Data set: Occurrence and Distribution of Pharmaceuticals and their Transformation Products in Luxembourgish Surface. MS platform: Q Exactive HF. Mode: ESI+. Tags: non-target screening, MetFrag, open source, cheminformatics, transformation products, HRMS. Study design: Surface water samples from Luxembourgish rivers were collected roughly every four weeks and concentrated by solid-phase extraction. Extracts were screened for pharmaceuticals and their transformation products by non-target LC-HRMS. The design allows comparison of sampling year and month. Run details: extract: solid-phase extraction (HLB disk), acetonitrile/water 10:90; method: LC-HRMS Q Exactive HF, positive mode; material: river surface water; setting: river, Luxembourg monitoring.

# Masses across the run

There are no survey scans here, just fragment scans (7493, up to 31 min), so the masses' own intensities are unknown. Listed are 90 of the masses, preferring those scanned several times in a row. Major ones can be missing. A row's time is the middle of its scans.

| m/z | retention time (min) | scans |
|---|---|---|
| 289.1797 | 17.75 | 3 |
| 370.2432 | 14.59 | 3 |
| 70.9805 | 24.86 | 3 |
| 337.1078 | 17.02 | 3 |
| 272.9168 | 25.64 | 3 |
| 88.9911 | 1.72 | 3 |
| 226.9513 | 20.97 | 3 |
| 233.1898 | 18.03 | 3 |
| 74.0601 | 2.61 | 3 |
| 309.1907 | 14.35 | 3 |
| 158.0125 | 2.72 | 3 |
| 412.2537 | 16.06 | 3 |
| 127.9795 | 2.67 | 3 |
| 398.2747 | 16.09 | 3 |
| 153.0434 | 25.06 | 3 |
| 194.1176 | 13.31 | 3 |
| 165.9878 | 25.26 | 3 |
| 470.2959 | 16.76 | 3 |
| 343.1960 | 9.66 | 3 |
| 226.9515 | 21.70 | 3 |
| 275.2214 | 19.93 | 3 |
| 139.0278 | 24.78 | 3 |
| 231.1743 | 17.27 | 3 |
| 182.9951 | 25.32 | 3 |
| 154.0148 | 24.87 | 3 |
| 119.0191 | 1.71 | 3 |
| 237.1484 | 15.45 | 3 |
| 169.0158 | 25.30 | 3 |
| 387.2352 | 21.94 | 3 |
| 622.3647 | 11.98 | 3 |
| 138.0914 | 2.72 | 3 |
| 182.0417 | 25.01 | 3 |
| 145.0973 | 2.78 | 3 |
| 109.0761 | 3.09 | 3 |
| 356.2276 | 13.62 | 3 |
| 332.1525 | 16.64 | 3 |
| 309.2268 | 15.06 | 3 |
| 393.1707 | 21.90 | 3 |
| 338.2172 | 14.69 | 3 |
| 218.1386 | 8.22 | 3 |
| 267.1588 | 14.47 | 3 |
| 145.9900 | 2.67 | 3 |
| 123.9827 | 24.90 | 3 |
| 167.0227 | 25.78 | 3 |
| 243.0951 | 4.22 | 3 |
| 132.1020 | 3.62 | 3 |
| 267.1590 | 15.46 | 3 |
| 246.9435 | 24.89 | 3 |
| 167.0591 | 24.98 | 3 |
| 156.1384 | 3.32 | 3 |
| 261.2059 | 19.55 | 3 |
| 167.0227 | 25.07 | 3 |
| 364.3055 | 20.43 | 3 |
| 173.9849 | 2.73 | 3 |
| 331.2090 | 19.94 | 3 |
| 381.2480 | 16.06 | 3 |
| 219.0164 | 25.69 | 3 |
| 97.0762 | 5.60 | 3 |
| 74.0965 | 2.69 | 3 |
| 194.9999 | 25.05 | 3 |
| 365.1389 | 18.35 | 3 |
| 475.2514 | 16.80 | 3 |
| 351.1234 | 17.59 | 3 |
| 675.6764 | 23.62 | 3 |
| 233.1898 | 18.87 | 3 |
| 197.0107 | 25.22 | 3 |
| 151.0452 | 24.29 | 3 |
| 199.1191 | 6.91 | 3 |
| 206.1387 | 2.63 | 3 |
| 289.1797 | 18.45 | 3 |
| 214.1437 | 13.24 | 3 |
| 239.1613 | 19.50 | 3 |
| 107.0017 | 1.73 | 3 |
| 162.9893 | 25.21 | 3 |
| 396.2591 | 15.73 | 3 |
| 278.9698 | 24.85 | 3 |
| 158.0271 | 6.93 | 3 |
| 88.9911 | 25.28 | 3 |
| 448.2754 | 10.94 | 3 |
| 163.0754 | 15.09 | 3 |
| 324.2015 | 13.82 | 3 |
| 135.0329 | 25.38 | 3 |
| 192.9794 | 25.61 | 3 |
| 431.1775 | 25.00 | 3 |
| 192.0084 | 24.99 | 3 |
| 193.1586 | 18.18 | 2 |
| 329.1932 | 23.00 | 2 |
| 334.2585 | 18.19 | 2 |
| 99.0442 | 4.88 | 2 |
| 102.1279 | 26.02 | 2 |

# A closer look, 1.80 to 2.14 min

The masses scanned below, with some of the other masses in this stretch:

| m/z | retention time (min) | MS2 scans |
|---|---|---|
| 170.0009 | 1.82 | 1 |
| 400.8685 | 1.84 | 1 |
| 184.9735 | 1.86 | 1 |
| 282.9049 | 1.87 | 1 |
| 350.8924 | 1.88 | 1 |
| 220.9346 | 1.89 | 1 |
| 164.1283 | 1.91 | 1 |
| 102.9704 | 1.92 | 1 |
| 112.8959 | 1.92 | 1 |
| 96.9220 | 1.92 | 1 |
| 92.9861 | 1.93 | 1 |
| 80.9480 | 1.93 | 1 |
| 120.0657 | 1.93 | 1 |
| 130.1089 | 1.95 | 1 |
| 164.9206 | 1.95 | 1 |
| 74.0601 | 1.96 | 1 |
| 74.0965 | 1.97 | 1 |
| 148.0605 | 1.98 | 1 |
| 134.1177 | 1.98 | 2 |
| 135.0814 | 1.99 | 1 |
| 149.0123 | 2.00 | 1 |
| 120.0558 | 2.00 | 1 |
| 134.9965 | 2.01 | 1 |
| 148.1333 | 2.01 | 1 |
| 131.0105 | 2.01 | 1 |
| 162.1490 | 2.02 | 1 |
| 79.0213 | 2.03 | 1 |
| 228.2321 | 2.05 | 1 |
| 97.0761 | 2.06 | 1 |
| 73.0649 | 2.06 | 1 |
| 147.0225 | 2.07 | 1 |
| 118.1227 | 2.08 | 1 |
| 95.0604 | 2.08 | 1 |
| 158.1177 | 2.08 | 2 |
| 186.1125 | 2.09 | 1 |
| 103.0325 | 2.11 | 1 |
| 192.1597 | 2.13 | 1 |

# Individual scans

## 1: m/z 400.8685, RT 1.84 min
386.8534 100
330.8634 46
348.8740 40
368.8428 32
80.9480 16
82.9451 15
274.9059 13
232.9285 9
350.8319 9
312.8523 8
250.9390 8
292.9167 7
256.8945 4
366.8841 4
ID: Likely inorganic or metal-containing ion.

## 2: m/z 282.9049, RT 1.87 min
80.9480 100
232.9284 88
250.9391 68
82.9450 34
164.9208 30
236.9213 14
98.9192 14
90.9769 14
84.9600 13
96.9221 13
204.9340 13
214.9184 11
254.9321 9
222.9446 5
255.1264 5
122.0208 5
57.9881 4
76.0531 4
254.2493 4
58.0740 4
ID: Likely inorganic or metal-containing ion.

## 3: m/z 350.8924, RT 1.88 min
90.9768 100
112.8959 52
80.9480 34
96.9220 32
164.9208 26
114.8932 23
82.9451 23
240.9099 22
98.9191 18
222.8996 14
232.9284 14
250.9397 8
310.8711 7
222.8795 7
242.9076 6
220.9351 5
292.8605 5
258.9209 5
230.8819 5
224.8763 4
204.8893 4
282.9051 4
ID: Likely inorganic or metal-containing ion.

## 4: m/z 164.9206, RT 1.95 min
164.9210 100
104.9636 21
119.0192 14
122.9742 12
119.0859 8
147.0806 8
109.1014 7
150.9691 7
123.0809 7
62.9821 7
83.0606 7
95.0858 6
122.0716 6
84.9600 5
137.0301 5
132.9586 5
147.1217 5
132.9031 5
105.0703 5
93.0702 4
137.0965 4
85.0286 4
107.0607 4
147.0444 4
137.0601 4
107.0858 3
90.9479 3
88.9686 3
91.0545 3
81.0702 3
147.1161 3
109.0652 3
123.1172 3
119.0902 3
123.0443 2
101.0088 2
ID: No confident match or formula.

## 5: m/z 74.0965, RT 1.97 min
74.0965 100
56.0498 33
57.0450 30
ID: Composition C4H12N+; not identified further.

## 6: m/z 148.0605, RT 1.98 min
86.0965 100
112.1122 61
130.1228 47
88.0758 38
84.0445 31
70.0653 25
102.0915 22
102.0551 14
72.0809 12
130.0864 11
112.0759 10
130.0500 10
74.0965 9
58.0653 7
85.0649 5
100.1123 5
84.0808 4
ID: Composition C5H10NO4+; not identified further.

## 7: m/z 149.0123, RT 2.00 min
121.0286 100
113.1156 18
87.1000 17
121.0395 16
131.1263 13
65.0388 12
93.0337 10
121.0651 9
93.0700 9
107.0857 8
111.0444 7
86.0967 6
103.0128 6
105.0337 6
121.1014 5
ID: Unknown.

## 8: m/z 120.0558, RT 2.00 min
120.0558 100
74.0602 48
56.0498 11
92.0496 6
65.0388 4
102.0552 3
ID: Composition C6H6N3+; not identified further.

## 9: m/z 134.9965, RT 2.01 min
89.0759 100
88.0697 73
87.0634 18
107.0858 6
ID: Likely inorganic or metal-containing ion. A better scan would help confirm this.

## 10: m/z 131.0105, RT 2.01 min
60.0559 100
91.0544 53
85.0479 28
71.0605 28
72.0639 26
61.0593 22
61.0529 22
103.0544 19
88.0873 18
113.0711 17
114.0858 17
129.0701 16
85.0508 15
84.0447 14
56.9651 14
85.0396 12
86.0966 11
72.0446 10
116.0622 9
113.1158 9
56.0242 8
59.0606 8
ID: Not annotated.

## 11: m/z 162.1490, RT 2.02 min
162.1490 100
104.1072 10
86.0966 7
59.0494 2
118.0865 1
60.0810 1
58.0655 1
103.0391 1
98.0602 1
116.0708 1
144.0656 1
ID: Composition C8H20NO2+; not identified further. Class: Organonitrogen compounds.
Annotated peaks:
  58.0655 = C3H8N+ (loss of C5H12O2)
  59.0494 = C3H7O+ (loss of C5H13NO)
  60.0810 = C3H10N+ (loss of C5H10O2)
  86.0966 = C5H12N+ (loss of C3H8O2)
  104.1072 = C5H14NO+ (loss of C3H6O)
  118.0865 = C5H12NO2+ (loss of C3H8)
  162.1490 = C8H20NO2+ precursor

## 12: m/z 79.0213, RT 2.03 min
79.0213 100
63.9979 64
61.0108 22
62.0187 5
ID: Best structure, with high confidence: Dimethyl sulfoxide, C[S+](C)[O-] (C2H6OS, [M+H]+).
Possible structures for C2H6OS [M+H]+ (probability):
  Dimethyl sulfoxide, C[S+](C)[O-], p=0.90
  none of these, p=0.10
Annotated peaks:
  61.0108 = C2H5S+ (loss of H2O)
  79.0213 = C2H7OS+ precursor

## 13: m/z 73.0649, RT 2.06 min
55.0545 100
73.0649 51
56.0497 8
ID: Likely formula C4H8O ([M+H]+, ion C4H9O+). Class: Organooxygen compounds.
Possible structures for C4H8O [M+H]+ (probability):
  2-methylpropanal, CC(C)C=O, p=0.15
  Butanone, CCC(C)=O, p=0.15
  Butanal, CCCC=O, p=0.14
  none of these, p=0.56
Annotated peaks:
  55.0545 = C4H7+ (loss of H2O)
  73.0649 = C4H9O+ precursor

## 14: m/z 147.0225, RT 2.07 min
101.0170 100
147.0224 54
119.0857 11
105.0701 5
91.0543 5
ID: [M+H]+ of C4H6N2O2S; best candidate, uncertain: 2-Aminothiazoline-4-carboxylic acid, NC1=NC(C(=O)O)CS1. Class: Carboxylic acids and derivatives.
Possible structures for C4H6N2O2S [M+H]+ (probability):
  2-Aminothiazoline-4-carboxylic acid, NC1=NC(C(=O)O)CS1, p=0.60
  2-sulfanylideneimidazolidine-4-carboxylic acid, O=C(O)C1CNC(=S)N1, p=0.07
  2-amino-3-isothiocyanatopropanoic acid, NC(CN=C=S)C(=O)O, p=0.04
  none of these, p=0.29
Annotated peaks:
  101.0170 = C3H5N2S+ (loss of CH2O2)
  147.0224 = C4H7N2O2S+ precursor

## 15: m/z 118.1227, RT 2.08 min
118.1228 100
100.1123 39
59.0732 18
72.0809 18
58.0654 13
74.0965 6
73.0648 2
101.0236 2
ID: Likely N,N-Diethylethanolamine, CCN(CC)CCO (C6H15NO, [M+H]+). Class: Organonitrogen compounds.
Possible structures for C6H15NO [M+H]+ (probability):
  N,N-Diethylethanolamine, CCN(CC)CCO, p=0.83
  none of these, p=0.17
Annotated peaks:
  58.0654 = C3H8N+ (loss of C3H8O)
  72.0809 = C4H10N+ (loss of C2H6O)
  73.0648 = C4H9O+ (loss of C2H7N)
  74.0965 = C4H12N+ (loss of C2H4O)
  100.1123 = C6H14N+ (loss of H2O)
  118.1228 = C6H16NO+ precursor

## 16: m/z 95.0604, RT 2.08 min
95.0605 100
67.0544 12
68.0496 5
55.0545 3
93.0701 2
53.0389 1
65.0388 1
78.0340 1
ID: Likely formula C5H6N2 ([M+H]+, ion C5H7N2+).

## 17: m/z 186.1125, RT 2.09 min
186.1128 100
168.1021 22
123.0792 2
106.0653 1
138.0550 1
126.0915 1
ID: Tentatively Ecgonine, CN1C2CCC1C(C(=O)O)C(O)C2 or a related isomer (C9H15NO3, [M+H]+).
Possible structures for C9H15NO3 [M+H]+ (probability):
  Ecgonine, CN1C2CCC1C(C(=O)O)C(O)C2, p=0.43
  none of these, p=0.57
Annotated peaks:
  106.0653 = C7H8N+
  126.0915 = C7H12NO+ (loss of C2H4O2)
  138.0550 = C7H8NO2+
  168.1021 = C9H14NO2+ (loss of H2O)
  186.1128 = C9H16NO3+ precursor

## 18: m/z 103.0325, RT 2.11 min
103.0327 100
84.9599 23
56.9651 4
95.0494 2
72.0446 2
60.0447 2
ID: Best ion formula, uncertain: C3H7N2S+.

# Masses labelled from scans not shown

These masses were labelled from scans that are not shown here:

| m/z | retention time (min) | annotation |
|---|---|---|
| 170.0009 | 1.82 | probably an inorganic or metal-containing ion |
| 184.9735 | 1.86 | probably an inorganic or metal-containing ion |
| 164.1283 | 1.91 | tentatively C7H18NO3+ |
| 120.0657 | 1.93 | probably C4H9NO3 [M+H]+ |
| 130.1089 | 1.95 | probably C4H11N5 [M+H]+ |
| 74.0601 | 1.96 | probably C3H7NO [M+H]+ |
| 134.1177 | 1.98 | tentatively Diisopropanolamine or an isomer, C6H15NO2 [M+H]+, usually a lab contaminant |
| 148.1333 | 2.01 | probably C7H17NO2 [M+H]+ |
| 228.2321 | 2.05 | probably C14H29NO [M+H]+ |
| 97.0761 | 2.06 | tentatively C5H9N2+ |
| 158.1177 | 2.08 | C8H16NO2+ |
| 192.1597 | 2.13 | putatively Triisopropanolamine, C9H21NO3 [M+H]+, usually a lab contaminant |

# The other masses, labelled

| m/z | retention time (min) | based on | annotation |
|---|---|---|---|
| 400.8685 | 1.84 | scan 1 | probably an inorganic or metal-containing ion |
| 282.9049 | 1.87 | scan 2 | probably an inorganic or metal-containing ion |
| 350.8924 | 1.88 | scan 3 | probably an inorganic or metal-containing ion |
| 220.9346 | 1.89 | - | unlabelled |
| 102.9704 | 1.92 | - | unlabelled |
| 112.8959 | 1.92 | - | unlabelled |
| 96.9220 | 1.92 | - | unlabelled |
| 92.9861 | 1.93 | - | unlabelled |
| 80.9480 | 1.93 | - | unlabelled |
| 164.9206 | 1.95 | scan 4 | unlabelled |
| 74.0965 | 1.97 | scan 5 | probably C4H12N+ |
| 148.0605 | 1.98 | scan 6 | probably C5H10NO4+ |
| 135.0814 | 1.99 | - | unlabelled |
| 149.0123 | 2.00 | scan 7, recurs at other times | unlabelled (perhaps background, or a peak's tail) |
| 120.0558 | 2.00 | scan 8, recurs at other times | probably C6H6N3+ (perhaps background, or a peak's tail) |
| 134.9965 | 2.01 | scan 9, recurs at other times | probably an inorganic or metal-containing ion (perhaps background, or a peak's tail) |
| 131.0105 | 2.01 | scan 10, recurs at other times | unlabelled (perhaps background, or a peak's tail) |
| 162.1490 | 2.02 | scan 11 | C8H20NO2+ |
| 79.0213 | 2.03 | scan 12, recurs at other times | Dimethyl sulfoxide, C2H6OS [M+H]+, usually a lab contaminant (perhaps background, or a peak's tail) |
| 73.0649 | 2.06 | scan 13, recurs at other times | probably C4H8O [M+H]+ (perhaps background, or a peak's tail) |
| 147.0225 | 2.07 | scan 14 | tentatively 2-Aminothiazoline-4-carboxylic acid, C4H6N2O2S [M+H]+ |
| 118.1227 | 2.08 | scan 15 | likely N,N-Diethylethanolamine, C6H15NO [M+H]+, usually a lab contaminant |
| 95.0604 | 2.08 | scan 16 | probably C5H6N2 [M+H]+ |
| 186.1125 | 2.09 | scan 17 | tentatively Ecgonine or an isomer, C9H15NO3 [M+H]+ |
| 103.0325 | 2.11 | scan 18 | tentatively C3H7N2S+ |